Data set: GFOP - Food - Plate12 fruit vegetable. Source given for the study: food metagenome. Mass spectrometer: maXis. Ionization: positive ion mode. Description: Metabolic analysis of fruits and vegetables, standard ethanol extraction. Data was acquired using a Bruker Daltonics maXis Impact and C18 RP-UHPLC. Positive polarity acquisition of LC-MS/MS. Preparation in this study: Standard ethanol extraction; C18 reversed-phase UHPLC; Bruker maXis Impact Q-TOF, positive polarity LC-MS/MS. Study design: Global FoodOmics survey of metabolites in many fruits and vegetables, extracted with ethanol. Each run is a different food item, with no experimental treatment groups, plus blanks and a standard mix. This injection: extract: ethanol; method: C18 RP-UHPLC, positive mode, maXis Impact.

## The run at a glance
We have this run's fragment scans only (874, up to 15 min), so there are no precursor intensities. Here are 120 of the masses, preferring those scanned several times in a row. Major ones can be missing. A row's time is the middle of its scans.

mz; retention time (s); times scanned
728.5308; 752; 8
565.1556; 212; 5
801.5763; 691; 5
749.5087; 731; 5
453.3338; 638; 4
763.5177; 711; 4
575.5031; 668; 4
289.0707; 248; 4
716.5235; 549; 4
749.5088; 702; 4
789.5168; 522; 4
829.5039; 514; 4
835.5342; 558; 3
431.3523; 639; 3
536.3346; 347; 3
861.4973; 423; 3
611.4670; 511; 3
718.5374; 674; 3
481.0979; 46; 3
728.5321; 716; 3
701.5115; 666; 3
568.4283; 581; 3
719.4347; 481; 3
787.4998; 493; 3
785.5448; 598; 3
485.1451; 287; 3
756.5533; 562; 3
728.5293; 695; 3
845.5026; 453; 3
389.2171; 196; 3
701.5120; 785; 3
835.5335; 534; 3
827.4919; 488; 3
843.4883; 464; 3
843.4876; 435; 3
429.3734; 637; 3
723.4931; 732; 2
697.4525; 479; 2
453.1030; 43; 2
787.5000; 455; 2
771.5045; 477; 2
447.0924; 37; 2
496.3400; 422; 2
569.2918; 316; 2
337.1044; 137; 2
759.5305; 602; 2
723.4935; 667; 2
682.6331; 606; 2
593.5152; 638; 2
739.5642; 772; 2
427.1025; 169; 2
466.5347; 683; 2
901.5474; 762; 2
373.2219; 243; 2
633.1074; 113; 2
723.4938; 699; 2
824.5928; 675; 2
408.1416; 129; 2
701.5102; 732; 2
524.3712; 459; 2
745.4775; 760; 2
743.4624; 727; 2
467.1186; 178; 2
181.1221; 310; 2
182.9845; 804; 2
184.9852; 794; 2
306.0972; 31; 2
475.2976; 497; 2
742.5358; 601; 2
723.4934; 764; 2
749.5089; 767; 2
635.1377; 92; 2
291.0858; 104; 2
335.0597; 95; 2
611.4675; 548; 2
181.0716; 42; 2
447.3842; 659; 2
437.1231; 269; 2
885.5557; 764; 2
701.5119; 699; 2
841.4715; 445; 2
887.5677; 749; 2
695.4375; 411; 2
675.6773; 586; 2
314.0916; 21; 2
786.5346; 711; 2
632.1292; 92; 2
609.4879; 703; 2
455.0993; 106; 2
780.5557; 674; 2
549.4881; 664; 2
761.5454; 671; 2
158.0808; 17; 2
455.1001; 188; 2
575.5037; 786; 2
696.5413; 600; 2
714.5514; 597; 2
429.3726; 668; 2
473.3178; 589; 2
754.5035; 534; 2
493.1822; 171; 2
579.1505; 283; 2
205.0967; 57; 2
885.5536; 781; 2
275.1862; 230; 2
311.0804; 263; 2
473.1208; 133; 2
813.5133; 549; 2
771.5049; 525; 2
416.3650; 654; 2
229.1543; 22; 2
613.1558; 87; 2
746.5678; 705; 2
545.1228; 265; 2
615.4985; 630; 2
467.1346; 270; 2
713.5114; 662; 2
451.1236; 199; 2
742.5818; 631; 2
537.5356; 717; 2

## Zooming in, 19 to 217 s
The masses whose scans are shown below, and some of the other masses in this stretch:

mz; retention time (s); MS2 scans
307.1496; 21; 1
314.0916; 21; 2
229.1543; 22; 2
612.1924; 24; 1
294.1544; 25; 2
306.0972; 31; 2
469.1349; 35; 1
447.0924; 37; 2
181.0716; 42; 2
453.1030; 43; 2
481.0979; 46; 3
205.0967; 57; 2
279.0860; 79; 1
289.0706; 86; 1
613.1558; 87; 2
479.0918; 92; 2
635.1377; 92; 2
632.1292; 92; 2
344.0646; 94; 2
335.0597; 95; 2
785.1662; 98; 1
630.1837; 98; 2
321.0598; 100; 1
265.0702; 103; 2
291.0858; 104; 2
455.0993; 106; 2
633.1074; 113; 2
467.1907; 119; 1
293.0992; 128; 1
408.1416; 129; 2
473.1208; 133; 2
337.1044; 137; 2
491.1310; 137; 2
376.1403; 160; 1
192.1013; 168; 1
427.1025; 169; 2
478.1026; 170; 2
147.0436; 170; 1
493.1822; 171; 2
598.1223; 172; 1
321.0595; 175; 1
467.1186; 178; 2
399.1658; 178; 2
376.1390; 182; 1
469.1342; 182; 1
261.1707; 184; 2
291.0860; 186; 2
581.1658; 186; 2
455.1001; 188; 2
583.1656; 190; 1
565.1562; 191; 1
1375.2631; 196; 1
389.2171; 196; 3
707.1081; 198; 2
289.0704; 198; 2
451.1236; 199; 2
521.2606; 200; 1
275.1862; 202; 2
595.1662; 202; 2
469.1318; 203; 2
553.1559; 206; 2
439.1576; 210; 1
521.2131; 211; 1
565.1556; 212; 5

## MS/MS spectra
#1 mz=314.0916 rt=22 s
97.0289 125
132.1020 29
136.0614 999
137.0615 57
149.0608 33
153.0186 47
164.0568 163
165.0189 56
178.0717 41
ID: [M+H]+ of 5'-Deoxy-5'-(methylsulfinyl)adenosine (C11H15N5O4S); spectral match. CS(=O)CC1OC(n2cnc3c(N)ncnc32)C(O)C1O. Class: Nucleosides, nucleotides, and analogues / 5'-deoxyribonucleosides.
Peak assignments: 178.0717 C7H8N5O+ | 164.0568 C6H6N5O+ | 136.0614 C5H6N5+ protonated adenine | 97.0289 C5H5O2+

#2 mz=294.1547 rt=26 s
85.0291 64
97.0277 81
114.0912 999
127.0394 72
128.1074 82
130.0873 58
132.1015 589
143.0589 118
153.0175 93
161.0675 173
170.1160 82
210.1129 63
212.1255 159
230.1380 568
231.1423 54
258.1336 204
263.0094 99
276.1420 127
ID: Ion C12H24NO7+, likely [M+H]+ of C12H23NO7; structure open. (p = 0.81).
Ranked candidates for C12H23NO7 [M+H]+: CC=CC(O)C(N)COC1OC(CO)C(O)C(O)C1O 0.06 | CC(=O)NCCCCOC1OC(CO)C(O)C(O)C1O (in silico) 0.04 | not listed 0.90
Peak assignments: 258.1336 C12H20NO5+ loss of 2 H2O | 230.1380 C11H20NO4+ loss of CH2O2 + H2O | 210.1129 C11H16NO3+ | 153.0175 C7H5O4+ | 132.1015 C6H14NO2+ | 128.1074 C7H14NO+ | 127.0394 C6H7O3+ | 114.0912 C6H12NO+ | 97.0277 C5H5O2+ | 85.0291 C4H5O2+

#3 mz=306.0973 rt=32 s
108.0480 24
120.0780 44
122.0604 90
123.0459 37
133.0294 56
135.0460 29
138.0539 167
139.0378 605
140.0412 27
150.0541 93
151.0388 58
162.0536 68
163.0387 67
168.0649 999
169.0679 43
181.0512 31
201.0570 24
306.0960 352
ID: Ion C15H16NO6+, likely [M+H]+ of C15H15NO6; structure open. (p = 0.96).
Ranked candidates for C15H15NO6 [M+H]+: Nc1c(O)cc(C2Oc3cc(O)cc(O)c3CC2O)cc1O 0.15 | Nc1cc(C2Oc3cc(O)cc(O)c3CC2O)cc(O)c1O (in silico) 0.04 | not listed 0.81
Peak assignments: 306.0960 C15H16NO6+ precursor | 168.0649 C8H10NO3+ | 163.0387 C9H7O3+ | 151.0388 C8H7O3+ | 150.0541 C8H8NO2+ | 139.0378 C7H7O3+ | 138.0539 C7H8NO2+ | 122.0604 C7H8NO+

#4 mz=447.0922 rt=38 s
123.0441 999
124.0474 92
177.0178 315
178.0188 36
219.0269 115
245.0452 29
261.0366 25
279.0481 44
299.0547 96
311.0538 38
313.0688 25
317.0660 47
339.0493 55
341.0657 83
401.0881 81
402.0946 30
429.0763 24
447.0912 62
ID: Composition C21H19O11+; not identified further. (p = 0.99).
Peak assignments: 447.0912 C21H19O11+ precursor | 341.0657 C18H13O7+ | 339.0493 C18H11O7+ | 317.0660 C16H13O7+ | 299.0547 C16H11O6+ | 279.0481 C13H11O7+ | 177.0178 C9H5O4+ | 123.0441 C7H7O2+

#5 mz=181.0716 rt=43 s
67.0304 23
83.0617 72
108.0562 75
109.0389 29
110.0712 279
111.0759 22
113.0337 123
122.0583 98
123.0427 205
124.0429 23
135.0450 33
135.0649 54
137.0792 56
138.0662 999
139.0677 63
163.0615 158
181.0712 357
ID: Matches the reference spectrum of Theobromine. Formula C7H8N4O2, ion [M+H]+, structure Cn1cnc2c1c(=O)[nH]c(=O)n2C. (Imidazopyrimidines).
Peak assignments: 181.0712 C7H9N4O2+ precursor | 163.0615 C7H7N4O+ loss of H2O | 138.0662 C6H8N3O+ loss of HNCO | 113.0337 C4H5N2O2+ loss of C3H4N2 | 110.0712 C5H8N3+ loss of C2HNO2 | 108.0562 C5H6N3+ loss of C2H3NO2

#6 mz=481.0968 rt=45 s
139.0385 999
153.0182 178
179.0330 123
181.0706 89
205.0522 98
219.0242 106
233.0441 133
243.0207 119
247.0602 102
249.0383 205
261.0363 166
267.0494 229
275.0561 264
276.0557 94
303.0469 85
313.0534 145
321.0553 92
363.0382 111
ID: Ion C21H21O13+, likely [M+H]+ of C21H20O13; structure open. (p = 0.90).
Ranked candidates for C21H20O13 [M+H]+: O=C1OC(C(O)CO)C2(O)Oc3cc(O)c4c(c3C12O)OC(c1cc(O)c(O)c(O)c1)C(O)C4 0.29 | not listed 0.71
Peak assignments: 313.0534 C13H13O9+ | 267.0494 C12H11O7+ | 249.0383 C12H9O6+ | 247.0602 C13H11O5+ | 233.0441 C12H9O5+ | 181.0706 C6H13O6+ | 179.0330 C9H7O4+ | 153.0182 C7H5O4+ | 139.0385 C7H7O3+

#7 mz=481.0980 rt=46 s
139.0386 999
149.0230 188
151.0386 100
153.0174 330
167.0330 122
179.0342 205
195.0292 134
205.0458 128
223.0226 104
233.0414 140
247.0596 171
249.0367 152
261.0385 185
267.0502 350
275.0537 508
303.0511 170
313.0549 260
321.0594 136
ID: Ion C21H21O13+, likely [M+H]+ of C21H20O13; structure open. (p = 0.90).
Ranked candidates for C21H20O13 [M+H]+: O=C1OC(C(O)CO)C2(O)Oc3cc(O)c4c(c3C12O)OC(c1cc(O)c(O)c(O)c1)C(O)C4 0.29 | not listed 0.71
Peak assignments: 321.0594 C15H13O8+ | 313.0549 C13H13O9+ | 275.0537 C14H11O6+ | 267.0502 C12H11O7+ | 261.0385 C13H9O6+ | 247.0596 C13H11O5+ | 223.0226 C10H7O6+ | 195.0292 C9H7O5+ | 179.0342 C9H7O4+ | 167.0330 C8H7O4+ | 153.0174 C7H5O4+ | 151.0386 C8H7O3+ | 149.0230 C8H5O3+ | 139.0386 C7H7O3+

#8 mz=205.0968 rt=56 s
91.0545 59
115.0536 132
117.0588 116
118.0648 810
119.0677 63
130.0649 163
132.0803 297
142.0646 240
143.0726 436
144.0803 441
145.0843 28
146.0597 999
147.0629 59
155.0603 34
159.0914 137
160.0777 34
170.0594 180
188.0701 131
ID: Putatively Tryptophan (C11H12N2O2, [M+H]+): NC(Cc1c[nH]c2ccccc12)C(=O)O. Compound class: Organoheterocyclic compounds > Indoles and derivatives.
Peak assignments: 188.0701 C11H10NO2+ loss of NH3 | 170.0594 C11H8NO+ loss of H2O + NH3 | 159.0914 C10H11N2+ tryptophan immonium | 146.0597 C9H8NO+ loss of C2H5NO | 144.0803 C10H10N+ loss of CH3NO2 | 143.0726 C10H9N+• | 142.0646 C10H8N+ loss of CH5NO2 | 132.0803 C9H10N+ (piece *Cc1c[nH]c2ccccc12) | 130.0649 C9H8N+ indolylmethyl (quinolinium) | 118.0648 C8H8N+ (piece *c1c[nH]c2ccccc12) | 115.0536 C9H7+ loss of C2H6N2O2 | 91.0545 C7H7+

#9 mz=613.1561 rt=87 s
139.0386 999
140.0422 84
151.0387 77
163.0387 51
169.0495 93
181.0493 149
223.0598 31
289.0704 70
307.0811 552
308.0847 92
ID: Composition C30H29O14+; not identified further. (p = 1.00). Likely class: Flavonoids.
Peak assignments: 307.0811 C15H15O7+ | 289.0704 C15H13O6+ | 181.0493 C9H9O4+ | 169.0495 C8H9O4+ | 163.0387 C9H7O3+ | 151.0387 C8H7O3+ | 139.0386 C7H7O3+

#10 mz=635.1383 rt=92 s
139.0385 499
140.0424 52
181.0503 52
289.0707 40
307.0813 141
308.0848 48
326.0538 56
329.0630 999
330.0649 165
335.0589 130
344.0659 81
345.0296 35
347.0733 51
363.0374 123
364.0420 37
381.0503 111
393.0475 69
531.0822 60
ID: Composition C30H28NaO14+; not identified further. (p = 1.00). Likely class: Flavonoids.
Peak assignments: 347.0733 C15H16NaO8+ | 329.0630 C15H14NaO7+ | 307.0813 C15H15O7+ | 139.0385 C7H7O3+

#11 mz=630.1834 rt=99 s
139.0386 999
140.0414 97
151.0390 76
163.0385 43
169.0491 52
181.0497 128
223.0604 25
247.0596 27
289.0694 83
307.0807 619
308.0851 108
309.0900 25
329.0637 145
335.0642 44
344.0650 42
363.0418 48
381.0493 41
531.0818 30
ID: Composition C30H32NO14+; not identified further. (p = 0.94). Likely class: Flavonoids.
Peak assignments: 329.0637 C17H13O7+ | 307.0807 C15H15O7+ | 289.0694 C15H13O6+ | 181.0497 C9H9O4+ | 169.0491 C8H9O4+ | 163.0385 C9H7O3+ | 151.0390 C8H7O3+ | 139.0386 C7H7O3+

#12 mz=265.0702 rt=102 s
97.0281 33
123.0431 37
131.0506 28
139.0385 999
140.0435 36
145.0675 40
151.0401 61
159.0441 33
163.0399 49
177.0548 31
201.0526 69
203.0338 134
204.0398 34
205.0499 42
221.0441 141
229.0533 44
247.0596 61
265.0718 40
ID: Ion C13H13O6+, likely [M+H]+ of C13H12O6; structure open. (p = 0.93).
Peak assignments: 265.0718 C13H13O6+ precursor | 247.0596 C13H11O5+ loss of H2O | 221.0441 C11H9O5+ loss of C2H4O | 205.0499 C11H9O4+ loss of C2H4O2 | 203.0338 C11H7O4+ loss of C2H6O2 | 139.0385 C7H7O3+

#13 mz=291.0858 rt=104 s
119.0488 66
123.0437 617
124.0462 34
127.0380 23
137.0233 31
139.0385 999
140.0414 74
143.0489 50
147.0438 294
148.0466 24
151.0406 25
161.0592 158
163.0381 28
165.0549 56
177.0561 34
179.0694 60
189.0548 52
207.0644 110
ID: C15H14O6, seen as [M+H]+. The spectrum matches epicatechin, Oc1cc(O)c2c(c1)OC(c1ccc(O)c(O)c1)C(O)C2 (MSI level 2). Alternative with the same formula: 3`,4,4`,5,7-Pentahydroxyflavan (Oc1cc(O)c2c(c1)OC(c1ccc(O)c(O)c1)CC2O). (Flavonoids).
Peak assignments: 207.0644 C11H11O4+ loss of C4H4O2 | 189.0548 C11H9O3+ | 179.0694 C10H11O3+ | 165.0549 C9H9O3+ | 163.0381 C9H7O3+ | 161.0592 C10H9O2+ | 147.0438 C9H7O2+ | 143.0489 C10H7O+ | 139.0385 C7H7O3+ | 137.0233 C7H5O3+ | 127.0380 C6H7O3+ | 123.0437 C7H7O2+ | 119.0488 C8H7O+

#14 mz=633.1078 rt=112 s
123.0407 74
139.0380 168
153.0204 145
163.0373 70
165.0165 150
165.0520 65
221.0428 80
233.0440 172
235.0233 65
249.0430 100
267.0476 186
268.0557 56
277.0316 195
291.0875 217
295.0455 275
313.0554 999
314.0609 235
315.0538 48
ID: Composition C28H25O17+; not identified further. (p = 0.97).
Peak assignments: 315.0538 C9H15O12+ | 313.0554 C13H13O9+ | 295.0455 C13H11O8+ | 235.0233 C11H7O6+ | 233.0440 C12H9O5+ | 139.0380 C7H7O3+

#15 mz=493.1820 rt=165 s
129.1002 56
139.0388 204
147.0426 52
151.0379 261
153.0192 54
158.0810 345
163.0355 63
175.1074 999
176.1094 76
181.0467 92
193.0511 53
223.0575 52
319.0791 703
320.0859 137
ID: Small ions: 158.0810 C7H12NO3+, 139.0388 C7H7O3+.

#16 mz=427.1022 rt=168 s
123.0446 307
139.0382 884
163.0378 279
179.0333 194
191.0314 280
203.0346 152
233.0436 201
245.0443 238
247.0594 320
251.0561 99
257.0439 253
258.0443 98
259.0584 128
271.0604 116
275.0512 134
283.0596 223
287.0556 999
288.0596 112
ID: Ion C22H19O9+, likely [M+H]+ of C22H18O9; structure open. (p = 0.91).
Peak assignments: 287.0556 C15H11O6+ | 283.0596 C16H11O5+ | 271.0604 C15H11O5+ | 259.0584 C14H11O5+ | 257.0439 C14H9O5+ | 247.0594 C13H11O5+ | 245.0443 C13H9O5+ | 233.0436 C12H9O5+ | 179.0333 C9H7O4+ | 163.0378 C9H7O3+ | 139.0382 C7H7O3+ | 123.0446 C7H7O2+

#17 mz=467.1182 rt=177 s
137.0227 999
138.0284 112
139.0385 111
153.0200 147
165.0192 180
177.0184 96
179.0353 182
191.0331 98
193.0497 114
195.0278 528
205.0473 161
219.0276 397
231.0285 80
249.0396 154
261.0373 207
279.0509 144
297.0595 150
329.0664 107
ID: Ion C21H23O12+, likely [M+H]+ of C21H22O12; structure open. (p = 0.97).
Peak assignments: 329.0664 C17H13O7+ | 297.0595 C13H13O8+ | 249.0396 C12H9O6+ | 231.0285 C12H7O5+ | 219.0276 C11H7O5+ | 195.0278 C9H7O5+ | 193.0497 C10H9O4+ | 191.0331 C10H7O4+ | 177.0184 C9H5O4+ | 139.0385 C7H7O3+ | 137.0227 C7H5O3+

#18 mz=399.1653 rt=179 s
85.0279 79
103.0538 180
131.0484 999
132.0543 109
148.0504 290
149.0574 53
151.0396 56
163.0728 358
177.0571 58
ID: Small ions: 103.0538 C8H7+, 85.0279 C4H5O2+.

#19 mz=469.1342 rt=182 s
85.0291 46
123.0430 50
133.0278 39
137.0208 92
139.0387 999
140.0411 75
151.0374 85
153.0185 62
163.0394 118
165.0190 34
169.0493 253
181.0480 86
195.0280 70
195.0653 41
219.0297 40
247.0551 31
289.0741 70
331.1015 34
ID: Ion C21H25O12+, likely [M+H]+ of C21H24O12; structure open. (p = 0.96). Likely class: Flavonoids.
Peak assignments: 195.0653 C10H11O4+ | 195.0280 C9H7O5+ | 169.0493 C8H9O4+ | 163.0394 C9H7O3+ | 153.0185 C7H5O4+ | 139.0387 C7H7O3+ | 123.0430 C7H7O2+ | 85.0291 C4H5O2+

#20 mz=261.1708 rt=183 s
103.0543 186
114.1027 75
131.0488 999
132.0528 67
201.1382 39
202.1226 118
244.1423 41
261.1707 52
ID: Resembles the [M+H]+ spectrum of Coumaroyl agmatine (NC(N)=NCCCCNC(=O)C=Cc1ccc(O)cc1, m/z 277.1659); the precursor differs by -O. Likely C14H20N4O, observed as [M+H]+. Most simply one oxygen fewer (a deoxy form), position undetermined.
Peak assignments: 261.1707 C14H21N4O+ precursor | 202.1226 C13H16NO+ loss of CH5N3 | 201.1382 C13H17N2+ loss of CH4N2O | 131.0488 C9H7O+ | 114.1027 C5H12N3+ | 103.0543 C8H7+

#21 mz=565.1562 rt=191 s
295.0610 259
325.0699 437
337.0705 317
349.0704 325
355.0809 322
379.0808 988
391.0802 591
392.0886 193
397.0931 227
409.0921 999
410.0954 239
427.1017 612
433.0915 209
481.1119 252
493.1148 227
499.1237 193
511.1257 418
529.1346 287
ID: Tentative composition C26H29O14+. Another ion of the same compound would help confirm this.

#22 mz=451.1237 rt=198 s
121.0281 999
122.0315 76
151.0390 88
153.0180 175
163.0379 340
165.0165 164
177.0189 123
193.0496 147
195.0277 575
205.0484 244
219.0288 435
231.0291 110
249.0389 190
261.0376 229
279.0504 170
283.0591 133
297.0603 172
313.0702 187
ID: [M+H]+ of C21H22O11; best candidate, uncertain: 6C-glucosyl-2-hydroxynaringenin, O=C(CC(=O)c1c(O)cc(O)c(C2OC(CO)C(O)C(O)C2O)c1O)c1ccc(O)cc1. (p = 0.56).
Ranked candidates for C21H22O11 [M+H]+: 6C-glucosyl-2-hydroxynaringenin, O=C(CC(=O)c1c(O)cc(O)c(C2OC(CO)C(O)C(O)C2O)c1O)c1ccc(O)cc1 0.56 | O=C1CC(O)(c2ccc(O)cc2)Oc2c1c(O)cc(O)c2C1OC(CO)C(O)C(O)C1O 0.05 | not listed 0.39
Peak assignments: 313.0702 C17H13O6+ | 297.0603 C13H13O8+ | 283.0591 C16H11O5+ | 279.0504 C13H11O7+ | 261.0376 C13H9O6+ | 249.0389 C12H9O6+ | 231.0291 C12H7O5+ | 219.0288 C11H7O5+ | 205.0484 C11H9O4+ | 195.0277 C9H7O5+ | 193.0496 C10H9O4+ | 163.0379 C9H7O3+ | 153.0180 C7H5O4+ | 151.0390 C8H7O3+ | 121.0281 C7H5O2+

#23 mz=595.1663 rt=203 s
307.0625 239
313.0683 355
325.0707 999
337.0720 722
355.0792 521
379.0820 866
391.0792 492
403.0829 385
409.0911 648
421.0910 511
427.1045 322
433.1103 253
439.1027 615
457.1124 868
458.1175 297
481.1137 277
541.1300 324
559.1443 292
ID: Composition C27H31O15+; not identified further.

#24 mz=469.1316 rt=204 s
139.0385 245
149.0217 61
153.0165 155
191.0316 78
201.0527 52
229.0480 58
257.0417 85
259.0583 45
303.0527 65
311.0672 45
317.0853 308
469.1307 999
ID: Likely Gaultherin, COC(=O)c1ccccc1OC1OC(COC2OCC(O)C(O)C2O)C(O)C(O)C1O or a close isomer (C19H26O12, [M+Na]+). (p = 0.83). Likely class: Organooxygen compounds. A better scan would help confirm this.
Ranked candidates for C19H26O12 [M+Na]+: Gaultherin, COC(=O)c1ccccc1OC1OC(COC2OCC(O)C(O)C2O)C(O)C(O)C1O 0.36 | not listed 0.64
Peak assignments: 469.1307 C19H26NaO12+ precursor | 317.0853 C13H17O9+ | 259.0583 C12H12NaO5+ | 257.0417 C12H10NaO5+ | 229.0480 C13H9O4+ | 201.0527 C10H10NaO3+ | 191.0316 C8H8NaO4+ | 139.0385 C7H7O3+

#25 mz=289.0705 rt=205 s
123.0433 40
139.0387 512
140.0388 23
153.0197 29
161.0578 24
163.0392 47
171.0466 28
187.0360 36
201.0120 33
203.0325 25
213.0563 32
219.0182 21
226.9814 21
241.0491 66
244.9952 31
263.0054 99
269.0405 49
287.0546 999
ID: Ion C15H13O6+, likely [M+H]+ of C15H12O6; structure open.

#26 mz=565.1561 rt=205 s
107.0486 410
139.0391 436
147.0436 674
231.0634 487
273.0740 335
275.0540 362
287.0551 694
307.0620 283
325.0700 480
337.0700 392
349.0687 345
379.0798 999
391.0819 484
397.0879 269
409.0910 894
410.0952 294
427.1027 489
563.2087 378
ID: Composition C26H29O14+; not identified further. (p = 0.99). Likely class: Flavonoids.
Peak assignments: 427.1027 C22H19O9+ | 337.0700 C19H13O6+ | 325.0700 C18H13O6+ | 287.0551 C15H11O6+ | 275.0540 C14H11O6+ | 273.0740 C15H13O5+ | 147.0436 C9H7O2+ | 139.0391 C7H7O3+ | 107.0486 C7H7O+

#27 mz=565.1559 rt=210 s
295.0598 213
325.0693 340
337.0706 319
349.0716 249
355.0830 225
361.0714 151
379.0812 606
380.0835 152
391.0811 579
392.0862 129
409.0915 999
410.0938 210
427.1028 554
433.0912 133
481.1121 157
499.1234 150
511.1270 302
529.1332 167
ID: Composition C26H29O14+; not identified further. Much of the strong signal is not assigned to this ion.

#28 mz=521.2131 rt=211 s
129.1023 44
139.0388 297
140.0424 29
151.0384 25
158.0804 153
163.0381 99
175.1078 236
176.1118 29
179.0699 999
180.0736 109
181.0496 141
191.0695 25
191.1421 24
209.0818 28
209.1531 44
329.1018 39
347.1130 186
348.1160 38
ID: Candidate ion formulas, none certain: C25H33N2O10+ 0.15. Small ions: 139.0388 C7H7O3+.

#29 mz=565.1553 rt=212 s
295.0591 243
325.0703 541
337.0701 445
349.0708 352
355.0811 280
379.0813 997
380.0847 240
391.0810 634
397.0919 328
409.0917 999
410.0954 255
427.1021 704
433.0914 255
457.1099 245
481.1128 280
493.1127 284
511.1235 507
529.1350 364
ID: Composition C26H29O14+; not identified further. (p = 1.00). Likely class: Flavonoids.
Peak assignments: 529.1350 C26H25O12+ loss of 2 H2O | 511.1235 C26H23O11+ loss of 3 H2O | 493.1127 C26H21O10+ | 481.1128 C25H21O10+ | 457.1099 C23H21O10+ | 433.0914 C24H17O8+ | 427.1021 C22H19O9+ | 397.0919 C21H17O8+ | 355.0811 C19H15O7+ | 337.0701 C19H13O6+ | 325.0703 C18H13O6+ | 295.0591 C17H11O5+

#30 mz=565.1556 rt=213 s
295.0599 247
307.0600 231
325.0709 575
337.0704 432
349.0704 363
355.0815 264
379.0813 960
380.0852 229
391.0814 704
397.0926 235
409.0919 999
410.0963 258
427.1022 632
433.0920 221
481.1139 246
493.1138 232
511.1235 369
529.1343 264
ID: Composition C26H29O14+; not identified further. (p = 1.00). Likely class: Flavonoids.
Peak assignments: 529.1343 C26H25O12+ loss of 2 H2O | 511.1235 C26H23O11+ loss of 3 H2O | 493.1138 C26H21O10+ | 481.1139 C25H21O10+ | 433.0920 C24H17O8+ | 427.1022 C22H19O9+ | 397.0926 C21H17O8+ | 355.0815 C19H15O7+ | 337.0704 C19H13O6+ | 325.0709 C18H13O6+ | 307.0600 C18H11O5+ | 295.0599 C17H11O5+

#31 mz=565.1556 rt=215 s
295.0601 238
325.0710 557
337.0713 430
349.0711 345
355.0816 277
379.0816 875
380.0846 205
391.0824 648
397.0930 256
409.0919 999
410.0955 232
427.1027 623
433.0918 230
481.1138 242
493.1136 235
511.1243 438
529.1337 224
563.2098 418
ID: Composition C26H29O14+; not identified further.

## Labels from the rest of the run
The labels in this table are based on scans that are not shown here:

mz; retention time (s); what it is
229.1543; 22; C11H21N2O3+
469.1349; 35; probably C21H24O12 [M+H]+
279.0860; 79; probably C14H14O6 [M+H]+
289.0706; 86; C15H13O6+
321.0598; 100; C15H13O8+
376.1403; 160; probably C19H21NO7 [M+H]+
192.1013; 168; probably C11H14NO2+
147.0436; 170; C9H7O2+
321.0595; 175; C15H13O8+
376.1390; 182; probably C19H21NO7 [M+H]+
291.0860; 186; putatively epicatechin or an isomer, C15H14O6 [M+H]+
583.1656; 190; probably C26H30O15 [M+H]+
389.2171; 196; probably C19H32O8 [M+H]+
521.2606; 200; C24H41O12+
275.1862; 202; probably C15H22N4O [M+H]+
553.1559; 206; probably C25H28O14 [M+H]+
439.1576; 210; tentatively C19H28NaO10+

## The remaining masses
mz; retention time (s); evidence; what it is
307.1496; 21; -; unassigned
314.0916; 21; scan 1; putatively 5'-Deoxy-5'-(methylsulfinyl)adenosine, C11H15N5O4S [M+H]+
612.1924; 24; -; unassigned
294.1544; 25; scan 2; probably C12H23NO7 [M+H]+
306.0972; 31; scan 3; probably C15H15NO6 [M+H]+
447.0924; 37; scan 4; C21H19O11+
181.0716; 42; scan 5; putatively Theobromine, C7H8N4O2 [M+H]+
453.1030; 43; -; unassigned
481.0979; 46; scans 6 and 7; probably C21H20O13 [M+H]+
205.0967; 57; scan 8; putatively Tryptophan, C11H12N2O2 [M+H]+
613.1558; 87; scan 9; C30H29O14+
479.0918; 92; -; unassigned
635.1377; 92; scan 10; C30H28NaO14+
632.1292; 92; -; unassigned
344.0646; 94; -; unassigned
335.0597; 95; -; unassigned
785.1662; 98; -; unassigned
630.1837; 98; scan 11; C30H32NO14+
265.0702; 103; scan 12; probably C13H12O6 [M+H]+
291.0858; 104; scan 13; putatively epicatechin or an isomer, C15H14O6 [M+H]+
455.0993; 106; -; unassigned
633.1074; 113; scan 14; C28H25O17+
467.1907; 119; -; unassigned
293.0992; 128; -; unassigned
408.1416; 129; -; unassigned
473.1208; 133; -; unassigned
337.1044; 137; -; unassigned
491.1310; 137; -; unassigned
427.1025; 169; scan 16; probably C22H18O9 [M+H]+
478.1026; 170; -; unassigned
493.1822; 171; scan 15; unassigned
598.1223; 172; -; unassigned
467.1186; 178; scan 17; probably C21H22O12 [M+H]+
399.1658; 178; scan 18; unassigned
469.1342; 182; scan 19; probably C21H24O12 [M+H]+
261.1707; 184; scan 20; probably C14H20N4O [M+H]+
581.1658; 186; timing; probably [2M+H]+ of the molecule that gives 291.0860 (putatively epicatechin or an isomer)
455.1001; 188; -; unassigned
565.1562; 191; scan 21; tentatively C26H29O14+
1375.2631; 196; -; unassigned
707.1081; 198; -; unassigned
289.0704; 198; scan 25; probably C15H12O6 [M+H]+
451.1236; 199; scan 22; tentatively 6C-glucosyl-2-hydroxynaringenin, C21H22O11 [M+H]+
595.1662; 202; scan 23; probably C27H31O15+
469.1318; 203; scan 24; likely Gaultherin or an isomer, C19H26O12 [M+Na]+
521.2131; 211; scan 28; unassigned
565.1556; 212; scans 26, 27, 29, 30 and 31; C26H29O14+

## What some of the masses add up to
- At 186 s, 2 masses probably come from one molecule, putatively epicatechin or an isomer (C15H14O6): 291.0860 [M+H]+ and 581.1658 [2M+H]+.